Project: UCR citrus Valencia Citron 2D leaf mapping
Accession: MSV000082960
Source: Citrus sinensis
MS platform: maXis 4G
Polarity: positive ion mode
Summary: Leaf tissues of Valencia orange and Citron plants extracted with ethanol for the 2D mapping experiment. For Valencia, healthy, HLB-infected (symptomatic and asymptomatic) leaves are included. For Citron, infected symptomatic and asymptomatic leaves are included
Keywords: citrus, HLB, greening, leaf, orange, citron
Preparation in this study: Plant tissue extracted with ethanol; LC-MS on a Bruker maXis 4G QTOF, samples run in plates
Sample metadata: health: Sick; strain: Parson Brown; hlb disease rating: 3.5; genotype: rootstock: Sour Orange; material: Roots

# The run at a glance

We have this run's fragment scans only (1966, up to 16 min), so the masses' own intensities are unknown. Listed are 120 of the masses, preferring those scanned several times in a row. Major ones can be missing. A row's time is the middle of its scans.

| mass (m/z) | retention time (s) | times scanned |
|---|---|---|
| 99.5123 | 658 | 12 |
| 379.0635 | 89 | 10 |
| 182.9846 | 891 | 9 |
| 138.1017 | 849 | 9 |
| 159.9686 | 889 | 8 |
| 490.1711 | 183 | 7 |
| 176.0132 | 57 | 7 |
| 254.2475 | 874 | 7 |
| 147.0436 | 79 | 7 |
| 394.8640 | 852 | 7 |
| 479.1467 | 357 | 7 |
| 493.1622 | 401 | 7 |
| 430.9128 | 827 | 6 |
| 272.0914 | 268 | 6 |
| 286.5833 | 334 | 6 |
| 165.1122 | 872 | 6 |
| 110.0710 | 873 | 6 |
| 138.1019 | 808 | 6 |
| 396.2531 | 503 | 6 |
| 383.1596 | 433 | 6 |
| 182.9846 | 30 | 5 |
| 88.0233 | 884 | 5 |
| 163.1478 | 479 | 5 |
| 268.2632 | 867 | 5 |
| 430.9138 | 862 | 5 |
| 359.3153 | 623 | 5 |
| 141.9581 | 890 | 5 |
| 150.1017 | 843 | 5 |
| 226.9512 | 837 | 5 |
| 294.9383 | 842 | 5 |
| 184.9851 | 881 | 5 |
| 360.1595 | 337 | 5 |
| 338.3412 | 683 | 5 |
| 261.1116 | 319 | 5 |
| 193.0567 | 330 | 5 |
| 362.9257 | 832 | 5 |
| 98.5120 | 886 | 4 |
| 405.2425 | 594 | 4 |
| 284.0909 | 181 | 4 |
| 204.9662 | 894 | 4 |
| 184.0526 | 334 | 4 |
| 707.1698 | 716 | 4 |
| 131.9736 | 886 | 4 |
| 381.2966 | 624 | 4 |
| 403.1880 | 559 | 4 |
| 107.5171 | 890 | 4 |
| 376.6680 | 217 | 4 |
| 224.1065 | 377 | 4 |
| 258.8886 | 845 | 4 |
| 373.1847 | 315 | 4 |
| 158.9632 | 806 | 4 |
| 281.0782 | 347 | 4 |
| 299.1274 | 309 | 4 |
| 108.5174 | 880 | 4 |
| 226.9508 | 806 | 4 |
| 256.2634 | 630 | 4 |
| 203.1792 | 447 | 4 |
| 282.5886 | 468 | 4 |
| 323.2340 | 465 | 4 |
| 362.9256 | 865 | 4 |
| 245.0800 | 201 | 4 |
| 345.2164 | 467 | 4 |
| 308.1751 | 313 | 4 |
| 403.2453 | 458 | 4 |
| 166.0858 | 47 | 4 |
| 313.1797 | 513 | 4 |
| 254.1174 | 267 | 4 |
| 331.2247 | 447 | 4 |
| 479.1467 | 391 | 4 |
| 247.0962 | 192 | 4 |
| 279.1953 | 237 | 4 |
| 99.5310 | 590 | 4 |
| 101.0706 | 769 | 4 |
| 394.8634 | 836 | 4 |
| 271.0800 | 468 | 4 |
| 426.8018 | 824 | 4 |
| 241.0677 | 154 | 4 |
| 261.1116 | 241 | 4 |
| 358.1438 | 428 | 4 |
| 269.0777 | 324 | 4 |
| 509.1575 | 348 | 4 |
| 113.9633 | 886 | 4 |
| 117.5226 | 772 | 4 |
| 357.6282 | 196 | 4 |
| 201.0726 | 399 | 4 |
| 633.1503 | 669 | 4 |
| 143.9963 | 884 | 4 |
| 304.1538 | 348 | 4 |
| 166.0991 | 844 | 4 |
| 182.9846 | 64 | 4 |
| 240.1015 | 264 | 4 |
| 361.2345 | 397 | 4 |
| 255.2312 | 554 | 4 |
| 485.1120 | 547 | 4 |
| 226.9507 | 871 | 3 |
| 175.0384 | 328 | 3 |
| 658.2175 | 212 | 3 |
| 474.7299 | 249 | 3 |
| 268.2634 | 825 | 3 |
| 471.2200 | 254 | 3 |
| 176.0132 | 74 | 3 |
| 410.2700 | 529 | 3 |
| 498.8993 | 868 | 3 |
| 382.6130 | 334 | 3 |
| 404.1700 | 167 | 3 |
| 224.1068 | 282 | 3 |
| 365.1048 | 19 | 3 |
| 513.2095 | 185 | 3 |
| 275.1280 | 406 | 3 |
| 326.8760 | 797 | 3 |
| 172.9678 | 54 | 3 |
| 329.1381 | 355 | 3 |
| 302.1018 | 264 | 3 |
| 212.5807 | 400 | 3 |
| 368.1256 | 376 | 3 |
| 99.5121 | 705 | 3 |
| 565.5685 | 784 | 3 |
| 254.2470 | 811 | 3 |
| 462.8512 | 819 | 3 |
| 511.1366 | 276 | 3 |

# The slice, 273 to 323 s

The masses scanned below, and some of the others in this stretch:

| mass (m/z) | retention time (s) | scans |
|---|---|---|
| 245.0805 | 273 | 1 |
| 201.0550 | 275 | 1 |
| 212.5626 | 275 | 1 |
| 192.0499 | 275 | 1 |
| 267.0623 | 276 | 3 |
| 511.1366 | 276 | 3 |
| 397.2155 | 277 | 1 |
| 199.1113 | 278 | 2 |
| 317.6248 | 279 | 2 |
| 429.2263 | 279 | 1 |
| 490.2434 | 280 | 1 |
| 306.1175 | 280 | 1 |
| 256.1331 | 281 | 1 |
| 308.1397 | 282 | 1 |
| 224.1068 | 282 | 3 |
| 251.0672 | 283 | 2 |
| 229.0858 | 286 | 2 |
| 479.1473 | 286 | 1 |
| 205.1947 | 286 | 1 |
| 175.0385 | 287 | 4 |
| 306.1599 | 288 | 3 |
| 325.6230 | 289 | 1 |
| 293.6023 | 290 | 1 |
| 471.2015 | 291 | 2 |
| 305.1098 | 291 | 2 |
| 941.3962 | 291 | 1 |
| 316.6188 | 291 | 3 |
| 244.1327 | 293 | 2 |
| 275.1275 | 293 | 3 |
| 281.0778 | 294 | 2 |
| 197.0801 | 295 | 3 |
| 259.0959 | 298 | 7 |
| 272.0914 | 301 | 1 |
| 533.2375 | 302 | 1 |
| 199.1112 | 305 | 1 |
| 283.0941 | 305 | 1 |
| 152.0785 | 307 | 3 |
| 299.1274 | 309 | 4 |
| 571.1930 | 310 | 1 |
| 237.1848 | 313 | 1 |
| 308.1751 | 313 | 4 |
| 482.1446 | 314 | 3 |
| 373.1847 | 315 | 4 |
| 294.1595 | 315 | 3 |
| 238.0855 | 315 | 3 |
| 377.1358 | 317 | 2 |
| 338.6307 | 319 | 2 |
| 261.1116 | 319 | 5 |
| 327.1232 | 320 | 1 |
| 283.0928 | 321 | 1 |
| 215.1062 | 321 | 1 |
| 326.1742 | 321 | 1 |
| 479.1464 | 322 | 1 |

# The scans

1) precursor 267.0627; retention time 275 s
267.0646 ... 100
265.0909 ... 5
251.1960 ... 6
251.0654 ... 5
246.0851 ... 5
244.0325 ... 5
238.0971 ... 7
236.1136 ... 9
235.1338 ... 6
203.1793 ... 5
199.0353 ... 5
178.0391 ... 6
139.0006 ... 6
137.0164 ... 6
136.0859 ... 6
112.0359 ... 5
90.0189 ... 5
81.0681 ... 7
Composition C14H12NaO4+; not identified further. This ion alone may not settle the call.

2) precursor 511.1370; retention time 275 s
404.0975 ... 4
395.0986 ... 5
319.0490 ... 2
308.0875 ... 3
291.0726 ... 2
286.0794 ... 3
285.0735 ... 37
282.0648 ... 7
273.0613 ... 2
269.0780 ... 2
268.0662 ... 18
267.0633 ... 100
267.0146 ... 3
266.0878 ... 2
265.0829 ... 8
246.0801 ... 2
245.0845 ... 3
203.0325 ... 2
Ion formula probably C28H24NaO8+. (p = 0.67).
Assigned peaks:
  265.0829 C15H14NaO3+

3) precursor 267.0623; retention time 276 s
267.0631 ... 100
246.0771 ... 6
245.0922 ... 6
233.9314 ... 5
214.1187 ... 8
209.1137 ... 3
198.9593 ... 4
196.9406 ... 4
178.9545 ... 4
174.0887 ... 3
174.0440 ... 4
Composition C14H12NaO4+; not identified further. This ion alone may not settle the call.

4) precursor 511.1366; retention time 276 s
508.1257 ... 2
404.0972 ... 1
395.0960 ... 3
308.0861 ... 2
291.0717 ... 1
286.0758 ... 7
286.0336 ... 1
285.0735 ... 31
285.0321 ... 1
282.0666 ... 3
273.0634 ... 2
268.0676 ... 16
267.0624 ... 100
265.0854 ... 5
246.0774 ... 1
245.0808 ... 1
Ion formula probably C28H24NaO8+. (p = 0.67)

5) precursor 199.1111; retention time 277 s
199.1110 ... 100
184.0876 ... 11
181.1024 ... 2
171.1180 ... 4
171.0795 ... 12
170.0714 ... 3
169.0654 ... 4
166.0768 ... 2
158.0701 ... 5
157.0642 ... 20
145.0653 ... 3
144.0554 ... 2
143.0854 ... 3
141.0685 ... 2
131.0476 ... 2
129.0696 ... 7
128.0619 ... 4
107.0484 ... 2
Composition C14H15O+; not identified further. (p = 1.00).
Assigned peaks:
  107.0484 C7H7O+
  129.0696 C10H9+
  131.0476 C9H7O+
  141.0685 C11H9+
  143.0854 C11H11+
  145.0653 C10H9O+
  157.0642 C11H9O+
  169.0654 C12H9O+
  171.0795 C12H11O+
  171.1180 C13H15+
  181.1024 C14H13+
  199.1110 C14H15O+ (precursor)

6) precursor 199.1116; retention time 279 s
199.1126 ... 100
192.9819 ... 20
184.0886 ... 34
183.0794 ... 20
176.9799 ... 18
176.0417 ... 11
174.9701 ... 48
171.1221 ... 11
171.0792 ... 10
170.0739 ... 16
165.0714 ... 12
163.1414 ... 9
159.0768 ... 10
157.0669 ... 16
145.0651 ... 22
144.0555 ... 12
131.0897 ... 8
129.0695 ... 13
Ion formula probably C14H15O+.

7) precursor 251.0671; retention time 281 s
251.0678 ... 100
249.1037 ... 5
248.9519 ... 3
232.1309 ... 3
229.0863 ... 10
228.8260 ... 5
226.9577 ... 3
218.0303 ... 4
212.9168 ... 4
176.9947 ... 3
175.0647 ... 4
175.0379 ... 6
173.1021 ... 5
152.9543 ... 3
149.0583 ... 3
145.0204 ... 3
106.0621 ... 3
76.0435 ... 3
Composition C14H12NaO3+; not identified further. This ion alone may not settle the call.

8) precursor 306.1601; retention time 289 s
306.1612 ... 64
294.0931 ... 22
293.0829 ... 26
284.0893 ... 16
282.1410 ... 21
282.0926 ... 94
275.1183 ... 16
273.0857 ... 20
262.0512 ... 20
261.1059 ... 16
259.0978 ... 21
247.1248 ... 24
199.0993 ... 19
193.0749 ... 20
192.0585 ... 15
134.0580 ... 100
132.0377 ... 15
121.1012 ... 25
Ion formula probably C19H20N3O+. This scan alone may not settle the call. Some main peaks are unassigned, so the spectrum may be mixed.

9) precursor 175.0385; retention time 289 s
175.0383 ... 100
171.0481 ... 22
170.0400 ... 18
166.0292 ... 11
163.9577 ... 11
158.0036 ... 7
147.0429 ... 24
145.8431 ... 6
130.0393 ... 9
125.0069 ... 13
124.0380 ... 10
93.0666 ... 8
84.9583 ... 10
Composition C10H7O3+; not identified further. This scan alone may not settle the call.

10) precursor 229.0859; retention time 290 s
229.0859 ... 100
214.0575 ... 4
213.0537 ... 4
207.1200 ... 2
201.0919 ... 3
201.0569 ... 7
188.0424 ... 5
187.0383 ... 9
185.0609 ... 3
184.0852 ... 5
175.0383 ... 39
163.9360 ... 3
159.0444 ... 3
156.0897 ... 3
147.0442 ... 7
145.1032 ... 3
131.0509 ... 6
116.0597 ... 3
Likely formula C14H12O3 ([M+H]+, ion C14H13O3+). (p = 0.77). Class: Coumarins and derivatives.
Assigned peaks:
  147.0442 C9H7O2+
  159.0444 C10H7O2+
  175.0383 C10H7O3+
  185.0609 C12H9O2+
  187.0383 C11H7O3+
  201.0919 C13H13O2+
  213.0537 C13H9O3+
  229.0859 C14H13O3+ (precursor)
Chance of each structure:
  angenomalin, C=C(C)C1Cc2c(ccc3ccc(=O)oc23)O1 as [M+H]+: 0.07
  2-prop-1-en-2-yl-2,3-dihydrofuro[2,3-g]chromen-6-one, C=C(C)C1Cc2cc3oc(=O)ccc3cc2O1 as [M+H]+: 0.07
  Marmesin, CC(C)(O)C1Cc2cc3ccc(=O)oc3cc2O1 as [M+H-H2O]+: 0.05
  other: 0.81

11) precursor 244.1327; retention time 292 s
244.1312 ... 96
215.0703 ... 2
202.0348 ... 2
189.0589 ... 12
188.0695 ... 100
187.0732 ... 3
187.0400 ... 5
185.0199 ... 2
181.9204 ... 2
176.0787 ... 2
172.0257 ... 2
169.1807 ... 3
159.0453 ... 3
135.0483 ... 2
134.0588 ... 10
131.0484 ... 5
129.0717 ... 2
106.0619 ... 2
Likely formula C15H17NO2 ([M+H]+, ion C15H18NO2+). (p = 0.93). Class: Quinolines and derivatives.
Assigned peaks:
  131.0484 C9H7O+
  134.0588 C8H8NO+
  188.0695 C11H10NO2+
  244.1312 C15H18NO2+ (precursor)

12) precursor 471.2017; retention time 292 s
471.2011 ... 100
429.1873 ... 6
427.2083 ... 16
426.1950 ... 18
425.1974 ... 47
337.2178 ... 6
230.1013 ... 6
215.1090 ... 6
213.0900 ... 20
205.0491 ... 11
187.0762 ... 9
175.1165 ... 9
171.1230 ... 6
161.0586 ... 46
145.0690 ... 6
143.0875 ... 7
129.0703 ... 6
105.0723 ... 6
Likely Limonin, CC1(C)OC2CC(=O)OCC23C1CC(=O)C1(C)C3CCC2(C)C(c3ccoc3)OC(=O)C3OC321 or a close isomer (C26H30O8, [M+H]+). (p = 0.90).
Assigned peaks:
  129.0703 C10H9+
  161.0586 C10H9O2+
  187.0762 C12H11O2+
  205.0491 C11H9O4+
  213.0900 C14H13O2+
  337.2178 C23H29O2+
  425.1974 C25H29O6+
  427.2083 C25H31O6+
  429.1873 C24H29O7+
  471.2011 C26H31O8+ (precursor)
Chance of each structure for C26H30O8 [M+H]+:
  Limonin, CC1(C)OC2CC(=O)OCC23C1CC(=O)C1(C)C3CCC2(C)C(c3ccoc3)OC(=O)C3OC321: 0.34
  CC1(O)CC2CC(=O)OCC23C1CC(=O)C1(C)C3CCC2(C)C(c3ccoc3)OC(=O)C3OC321: 0.08
  CC1(C)OC2CC(=O)OCC23C1CC(=O)C1(C)C3CCC2(C)C(c3ccco3)OC(=O)C3OC321: 0.06
  CC1(C)OC2CCC(=O)OC23C1CC(=O)C1(C)C3CCC2(C)C(c3ccoc3)OC(=O)C3OC321: 0.04
  other: 0.48

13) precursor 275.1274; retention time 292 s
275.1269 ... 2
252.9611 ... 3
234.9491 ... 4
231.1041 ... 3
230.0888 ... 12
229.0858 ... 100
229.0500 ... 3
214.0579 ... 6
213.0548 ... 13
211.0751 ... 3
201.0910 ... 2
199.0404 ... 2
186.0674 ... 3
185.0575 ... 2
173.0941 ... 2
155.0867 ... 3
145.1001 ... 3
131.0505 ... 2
Likely formula C16H18O4 ([M+H]+, ion C16H19O4+). (p = 0.98). Class: Coumarins and derivatives.
Assigned peaks:
  213.0548 C13H9O3+
  229.0858 C14H13O3+
  275.1269 C16H19O4+ (precursor)
Chance of each structure for C16H18O4 [M+H]+:
  CCOC(C)(C)C=Cc1cc2ccc(=O)oc2cc1O (in silico): 0.06
  CCOC(C)(C)C1Cc2cc3ccc(=O)oc3cc2O1 (in silico): 0.05
  CCOC1Cc2cc3ccc(=O)oc3cc2OC1(C)C (in silico): 0.03
  other: 0.86

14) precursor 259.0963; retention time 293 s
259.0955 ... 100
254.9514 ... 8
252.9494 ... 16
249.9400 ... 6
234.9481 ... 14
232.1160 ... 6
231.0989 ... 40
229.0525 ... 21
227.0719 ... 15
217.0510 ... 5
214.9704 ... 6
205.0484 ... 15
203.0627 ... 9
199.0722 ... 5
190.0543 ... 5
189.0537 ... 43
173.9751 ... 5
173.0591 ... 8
Likely formula C15H14O4 ([M+H]+, ion C15H15O4+).

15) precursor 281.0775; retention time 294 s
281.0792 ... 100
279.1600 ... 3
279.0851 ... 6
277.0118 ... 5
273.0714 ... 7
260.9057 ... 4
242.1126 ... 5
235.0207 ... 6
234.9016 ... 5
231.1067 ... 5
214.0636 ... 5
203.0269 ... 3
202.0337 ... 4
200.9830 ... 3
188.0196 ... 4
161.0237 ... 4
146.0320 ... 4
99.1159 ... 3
Ion formula probably C15H14NaO4+. This ion alone may not settle the call.

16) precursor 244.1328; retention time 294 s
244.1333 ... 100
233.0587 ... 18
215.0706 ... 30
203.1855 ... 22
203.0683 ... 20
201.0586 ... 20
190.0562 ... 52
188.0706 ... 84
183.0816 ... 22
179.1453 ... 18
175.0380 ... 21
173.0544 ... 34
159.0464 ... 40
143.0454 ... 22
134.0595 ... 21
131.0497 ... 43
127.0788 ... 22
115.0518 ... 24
Ion formula probably C15H18NO2+.

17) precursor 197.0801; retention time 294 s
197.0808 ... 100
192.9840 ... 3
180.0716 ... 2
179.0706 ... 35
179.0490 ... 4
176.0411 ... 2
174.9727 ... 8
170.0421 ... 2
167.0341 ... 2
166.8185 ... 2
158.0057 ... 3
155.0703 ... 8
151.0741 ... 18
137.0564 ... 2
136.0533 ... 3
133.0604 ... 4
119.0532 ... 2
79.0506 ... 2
Likely formula C10H12O4 ([M+H]+, ion C10H13O4+). This scan alone may not settle the call. (p = 0.73).
Assigned peaks:
  151.0741 C9H11O2+
  155.0703 C8H11O3+
  167.0341 C8H7O4+
  179.0706 C10H11O3+
  197.0808 C10H13O4+ (precursor)
Chance of each structure for C10H12O4 [M+H]+:
  Xanthoxylin, COc1cc(O)c(C(C)=O)c(OC)c1: 0.12
  COc1cc(O)c(C(C)=O)c(O)c1C: 0.07
  Ebracteolata cpd B, COc1cc(O)c(C)c(O)c1C(C)=O: 0.07
  2',6'-Dimethoxy-4'-hydroxyacetophenone, COc1cc(O)cc(OC)c1C(C)=O: 0.05
  COc1cc(C)c(O)c(O)c1C(C)=O (in silico): 0.03
  other: 0.66

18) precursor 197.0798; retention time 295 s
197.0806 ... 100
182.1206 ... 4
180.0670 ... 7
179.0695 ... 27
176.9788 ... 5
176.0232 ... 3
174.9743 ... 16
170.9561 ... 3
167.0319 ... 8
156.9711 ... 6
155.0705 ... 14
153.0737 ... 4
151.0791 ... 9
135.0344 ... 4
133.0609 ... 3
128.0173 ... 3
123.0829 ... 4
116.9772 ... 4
Composition C10H13O4+; not identified further.

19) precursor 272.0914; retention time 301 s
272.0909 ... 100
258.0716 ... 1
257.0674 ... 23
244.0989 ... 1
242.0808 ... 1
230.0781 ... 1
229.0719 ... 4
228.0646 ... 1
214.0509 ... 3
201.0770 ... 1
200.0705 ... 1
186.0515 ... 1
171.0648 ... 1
Likely formula C15H13NO4 ([M+H]+, ion C15H14NO4+). (p = 0.98).
Assigned peaks:
  214.0509 C12H8NO3+
  228.0646 C13H10NO3+
  272.0909 C15H14NO4+ (precursor)
Chance of each structure for C15H13NO4 [M+H]+:
  6,8-dimethoxy-3-methyl-9H-carbazole-1,4-dione, COc1cc(OC)c2[nH]c3c(c2c1)C(=O)C(C)=CC3=O: 0.10
  5,7-dimethoxy-3-methyl-9H-carbazole-1,4-dione, COc1cc(OC)c2c3c([nH]c2c1)C(=O)C=C(C)C3=O: 0.07
  3,6-dimethoxy-2-methyl-9H-carbazole-1,4-dione, COC1=C(C)C(=O)c2[nH]c3ccc(OC)cc3c2C1=O: 0.04
  8-hydroxy-3,7-dimethoxy-4-methylindeno[1,2-b]pyridin-5-one, COc1cc2c(cc1O)-c1ncc(OC)c(C)c1C2=O: 0.03
  other: 0.76

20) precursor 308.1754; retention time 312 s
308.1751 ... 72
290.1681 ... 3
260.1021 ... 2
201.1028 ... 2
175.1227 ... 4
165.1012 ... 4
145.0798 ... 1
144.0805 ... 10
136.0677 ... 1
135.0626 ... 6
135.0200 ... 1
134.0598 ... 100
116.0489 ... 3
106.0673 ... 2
Likely Evodiamide, CNc1ccccc1C(=O)N(C)CCc1c[nH]c2ccccc12 (C19H21N3O, [M+H]+). (p = 0.74).
Assigned peaks:
  134.0598 C8H8NO+
  144.0805 C10H10N+
  175.1227 C11H15N2+
  308.1751 C19H22N3O+ (precursor)
Chance of each structure for C19H21N3O [M+H]+:
  Evodiamide, CNc1ccccc1C(=O)N(C)CCc1c[nH]c2ccccc12: 0.74
  other: 0.26

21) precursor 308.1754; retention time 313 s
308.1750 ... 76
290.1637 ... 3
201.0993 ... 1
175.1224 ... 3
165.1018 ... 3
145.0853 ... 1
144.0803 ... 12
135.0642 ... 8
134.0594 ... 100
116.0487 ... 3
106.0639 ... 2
Likely Evodiamide, CNc1ccccc1C(=O)N(C)CCc1c[nH]c2ccccc12 (C19H21N3O, [M+H]+). (p = 0.74).
Assigned peaks:
  134.0594 C8H8NO+
  144.0803 C10H10N+
  308.1750 C19H22N3O+ (precursor)
Chance of each structure for C19H21N3O [M+H]+:
  Evodiamide, CNc1ccccc1C(=O)N(C)CCc1c[nH]c2ccccc12: 0.74
  other: 0.26

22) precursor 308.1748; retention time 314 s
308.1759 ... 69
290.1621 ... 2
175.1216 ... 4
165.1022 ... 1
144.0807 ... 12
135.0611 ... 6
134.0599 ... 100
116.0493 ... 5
Likely Evodiamide, CNc1ccccc1C(=O)N(C)CCc1c[nH]c2ccccc12 (C19H21N3O, [M+H]+). (p = 0.74).
Assigned peaks:
  116.0493 C8H6N+
  134.0599 C8H8NO+
  144.0807 C10H10N+
  175.1216 C11H15N2+
  308.1759 C19H22N3O+ (precursor)
Chance of each structure for C19H21N3O [M+H]+:
  Evodiamide, CNc1ccccc1C(=O)N(C)CCc1c[nH]c2ccccc12: 0.74
  other: 0.26

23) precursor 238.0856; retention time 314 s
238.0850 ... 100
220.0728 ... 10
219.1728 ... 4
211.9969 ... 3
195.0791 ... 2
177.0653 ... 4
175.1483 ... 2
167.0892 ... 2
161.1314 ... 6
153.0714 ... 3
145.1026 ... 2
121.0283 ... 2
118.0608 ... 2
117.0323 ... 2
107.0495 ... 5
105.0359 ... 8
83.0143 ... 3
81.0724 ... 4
Likely formula C15H11NO2 ([M+H]+, ion C15H12NO2+).

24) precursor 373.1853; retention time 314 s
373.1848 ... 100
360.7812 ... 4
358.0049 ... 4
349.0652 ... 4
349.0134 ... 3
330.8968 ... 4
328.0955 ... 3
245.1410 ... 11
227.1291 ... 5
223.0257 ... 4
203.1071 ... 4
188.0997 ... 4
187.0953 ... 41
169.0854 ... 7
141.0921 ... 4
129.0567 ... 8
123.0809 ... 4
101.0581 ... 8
Composition C18H29O8+; not identified further. This scan alone may not settle the call. (p = 0.94).
Assigned peaks:
  101.0581 C5H9O2+
  123.0809 C8H11O+
  141.0921 C8H13O2+
  169.0854 C9H13O3+
  187.0953 C9H15O4+
  203.1071 C13H15O2+
  227.1291 C12H19O4+
  373.1848 C18H29O8+ (precursor)

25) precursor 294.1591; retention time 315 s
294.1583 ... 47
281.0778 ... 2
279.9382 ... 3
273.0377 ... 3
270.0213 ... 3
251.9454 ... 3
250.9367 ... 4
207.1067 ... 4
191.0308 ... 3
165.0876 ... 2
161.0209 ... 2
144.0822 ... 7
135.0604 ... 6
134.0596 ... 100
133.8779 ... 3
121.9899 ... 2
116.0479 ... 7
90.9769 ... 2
Likely formula C18H19N3O ([M+H]+, ion C18H20N3O+). This scan alone may not settle the call. (p = 0.85).
Assigned peaks:
  116.0479 C8H6N+
  134.0596 C8H8NO+
  294.1583 C18H20N3O+ (precursor)
Chance of each structure for C18H19N3O [M+H]+:
  N-[2-(1H-indol-3-yl)ethyl]-2-(methylamino)benzamide, CNc1ccccc1C(=O)NCCc1c[nH]c2ccccc12: 0.16
  3-[(2-propylbenzimidazol-1-yl)methyl]benzamide, CCCc1nc2ccccc2n1Cc1cccc(C(N)=O)c1: 0.05
  2-[(2-propylbenzimidazol-1-yl)methyl]benzamide, CCCc1nc2ccccc2n1Cc1ccccc1C(N)=O: 0.03
  other: 0.76

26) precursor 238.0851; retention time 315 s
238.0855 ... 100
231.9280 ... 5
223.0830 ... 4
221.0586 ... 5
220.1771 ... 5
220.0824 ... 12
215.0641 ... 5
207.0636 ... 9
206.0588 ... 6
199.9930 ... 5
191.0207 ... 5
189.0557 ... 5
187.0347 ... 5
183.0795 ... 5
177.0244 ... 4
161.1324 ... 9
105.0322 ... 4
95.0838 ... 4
Ion formula probably C15H12NO2+. This scan alone may not settle the call.

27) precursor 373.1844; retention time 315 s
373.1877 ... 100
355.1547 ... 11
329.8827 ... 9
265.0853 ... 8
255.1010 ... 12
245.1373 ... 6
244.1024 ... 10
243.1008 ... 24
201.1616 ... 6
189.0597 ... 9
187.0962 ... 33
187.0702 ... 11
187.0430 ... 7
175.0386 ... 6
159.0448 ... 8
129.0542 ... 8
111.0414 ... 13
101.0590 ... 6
Composition C18H29O8+; not identified further. This scan alone may not settle the call.

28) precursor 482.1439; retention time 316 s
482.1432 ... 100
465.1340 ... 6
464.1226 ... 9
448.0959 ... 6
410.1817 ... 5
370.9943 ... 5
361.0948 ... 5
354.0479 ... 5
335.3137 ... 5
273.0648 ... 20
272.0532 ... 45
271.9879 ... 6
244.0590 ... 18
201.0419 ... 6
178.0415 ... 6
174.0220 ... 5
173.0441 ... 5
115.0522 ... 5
Likely formula C25H23NO9 ([M+H]+, ion C25H24NO9+). This scan alone may not settle the call. (p = 0.90).
Assigned peaks:
  173.0441 C7H9O5+
  244.0590 C13H10NO4+
  272.0532 C14H10NO5+
  482.1432 C25H24NO9+ (precursor)

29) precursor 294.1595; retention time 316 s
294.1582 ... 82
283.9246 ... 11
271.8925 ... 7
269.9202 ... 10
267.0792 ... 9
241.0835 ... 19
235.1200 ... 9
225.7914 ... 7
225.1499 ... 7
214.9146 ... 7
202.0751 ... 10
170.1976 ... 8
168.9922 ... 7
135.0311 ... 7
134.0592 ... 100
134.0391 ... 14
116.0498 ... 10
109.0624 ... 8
Likely N-[2-(1H-indol-3-yl)ethyl]-2-(methylamino)benzamide, CNc1ccccc1C(=O)NCCc1c[nH]c2ccccc12 (C18H19N3O, [M+H]+). (p = 0.76). Class: Indoles and derivatives. This scan alone may not settle the call.
Assigned peaks:
  116.0498 C8H6N+
  134.0592 C8H8NO+
  294.1582 C18H20N3O+ (precursor)
Chance of each structure for C18H19N3O [M+H]+:
  N-[2-(1H-indol-3-yl)ethyl]-2-(methylamino)benzamide, CNc1ccccc1C(=O)NCCc1c[nH]c2ccccc12: 0.76
  other: 0.24

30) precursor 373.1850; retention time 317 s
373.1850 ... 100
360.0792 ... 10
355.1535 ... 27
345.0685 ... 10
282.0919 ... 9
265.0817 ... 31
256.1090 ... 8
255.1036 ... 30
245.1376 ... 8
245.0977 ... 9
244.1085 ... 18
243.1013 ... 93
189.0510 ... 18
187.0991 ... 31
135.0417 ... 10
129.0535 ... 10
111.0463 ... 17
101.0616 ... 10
Composition C18H29O8+; not identified further. This scan alone may not settle the call.

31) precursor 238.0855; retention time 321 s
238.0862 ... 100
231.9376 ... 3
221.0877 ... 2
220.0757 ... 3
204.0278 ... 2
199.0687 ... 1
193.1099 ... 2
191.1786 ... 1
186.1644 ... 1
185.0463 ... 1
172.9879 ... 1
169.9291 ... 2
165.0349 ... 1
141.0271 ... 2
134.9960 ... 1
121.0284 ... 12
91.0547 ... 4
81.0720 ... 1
Likely formula C15H11NO2 ([M+H]+, ion C15H12NO2+).

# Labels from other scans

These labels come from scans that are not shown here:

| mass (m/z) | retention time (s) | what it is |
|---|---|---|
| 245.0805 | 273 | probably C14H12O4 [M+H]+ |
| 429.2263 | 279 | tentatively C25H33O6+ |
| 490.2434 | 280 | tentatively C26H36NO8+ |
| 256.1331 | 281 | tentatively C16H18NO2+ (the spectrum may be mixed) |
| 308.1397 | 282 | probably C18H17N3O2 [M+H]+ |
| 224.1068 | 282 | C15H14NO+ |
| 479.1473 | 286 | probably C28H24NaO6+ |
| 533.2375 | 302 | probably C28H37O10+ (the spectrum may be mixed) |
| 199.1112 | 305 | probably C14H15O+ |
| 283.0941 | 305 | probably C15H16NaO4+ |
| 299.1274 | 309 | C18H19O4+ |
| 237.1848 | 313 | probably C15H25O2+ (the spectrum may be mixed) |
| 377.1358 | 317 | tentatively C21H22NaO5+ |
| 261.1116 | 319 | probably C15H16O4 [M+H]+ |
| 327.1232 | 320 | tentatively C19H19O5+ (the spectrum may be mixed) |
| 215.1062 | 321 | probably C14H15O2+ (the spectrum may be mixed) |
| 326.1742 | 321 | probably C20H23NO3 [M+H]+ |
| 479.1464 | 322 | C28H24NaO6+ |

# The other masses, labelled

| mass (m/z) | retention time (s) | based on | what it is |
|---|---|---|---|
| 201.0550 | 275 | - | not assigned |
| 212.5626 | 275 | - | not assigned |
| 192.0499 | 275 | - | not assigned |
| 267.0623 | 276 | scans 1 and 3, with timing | probably [M+Na]+ of the molecule that gives 245.0805 (C14H12O4) |
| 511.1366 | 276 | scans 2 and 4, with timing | probably [2M+Na]+ of the molecule that gives 245.0805 (C14H12O4) |
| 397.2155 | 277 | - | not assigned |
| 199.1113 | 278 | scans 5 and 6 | C14H15O+ |
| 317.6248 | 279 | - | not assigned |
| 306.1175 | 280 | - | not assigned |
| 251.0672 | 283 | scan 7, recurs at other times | probably C14H12NaO3+ (perhaps background, or a peak's tail) |
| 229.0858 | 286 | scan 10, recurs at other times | probably C14H12O3 [M+H]+ (perhaps background, or a peak's tail) |
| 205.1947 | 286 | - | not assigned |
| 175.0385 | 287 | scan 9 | probably C10H7O3+ |
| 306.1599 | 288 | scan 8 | tentatively C19H20N3O+ (the spectrum may be mixed) |
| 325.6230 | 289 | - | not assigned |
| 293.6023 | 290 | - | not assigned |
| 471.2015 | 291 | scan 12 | likely Limonin or an isomer, C26H30O8 [M+H]+ |
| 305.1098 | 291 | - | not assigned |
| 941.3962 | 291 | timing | probably [2M+H]+ of the molecule that gives 471.2015 (likely Limonin or an isomer) |
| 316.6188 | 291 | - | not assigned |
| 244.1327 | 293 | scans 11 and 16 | probably C15H17NO2 [M+H]+ |
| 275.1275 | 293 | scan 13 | probably C16H18O4 [M+H]+ |
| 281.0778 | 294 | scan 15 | tentatively C15H14NaO4+ |
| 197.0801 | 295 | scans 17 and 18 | probably C10H12O4 [M+H]+ |
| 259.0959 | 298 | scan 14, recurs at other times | probably C15H14O4 [M+H]+ (perhaps background, or a peak's tail) |
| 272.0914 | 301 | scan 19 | probably C15H13NO4 [M+H]+ |
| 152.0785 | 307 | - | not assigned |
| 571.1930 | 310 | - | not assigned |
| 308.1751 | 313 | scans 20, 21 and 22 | likely Evodiamide, C19H21N3O [M+H]+ |
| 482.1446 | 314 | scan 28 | probably C25H23NO9 [M+H]+ |
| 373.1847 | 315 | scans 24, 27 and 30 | probably C18H29O8+ |
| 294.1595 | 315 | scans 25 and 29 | likely N-[2-(1H-indol-3-yl)ethyl]-2-(methylamino)benzamide, C18H19N3O [M+H]+ |
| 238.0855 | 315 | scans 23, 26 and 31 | probably C15H11NO2 [M+H]+ |
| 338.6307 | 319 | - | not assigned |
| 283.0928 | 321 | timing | probably [M+Na]+ of the molecule that gives 261.1116 (C15H16O4) |

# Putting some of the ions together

- At 273 s, 3 masses probably come from one molecule, C14H12O4: 245.0805 [M+H]+, 267.0623 [M+Na]+ and 511.1366 [2M+Na]+.
- At 291 s, 2 masses probably come from one molecule, likely Limonin or an isomer (C26H30O8): 471.2015 [M+H]+ and 941.3962 [2M+H]+.
- At 319 s, 2 masses probably come from one molecule, C15H16O4: 261.1116 [M+H]+ and 283.0928 [M+Na]+.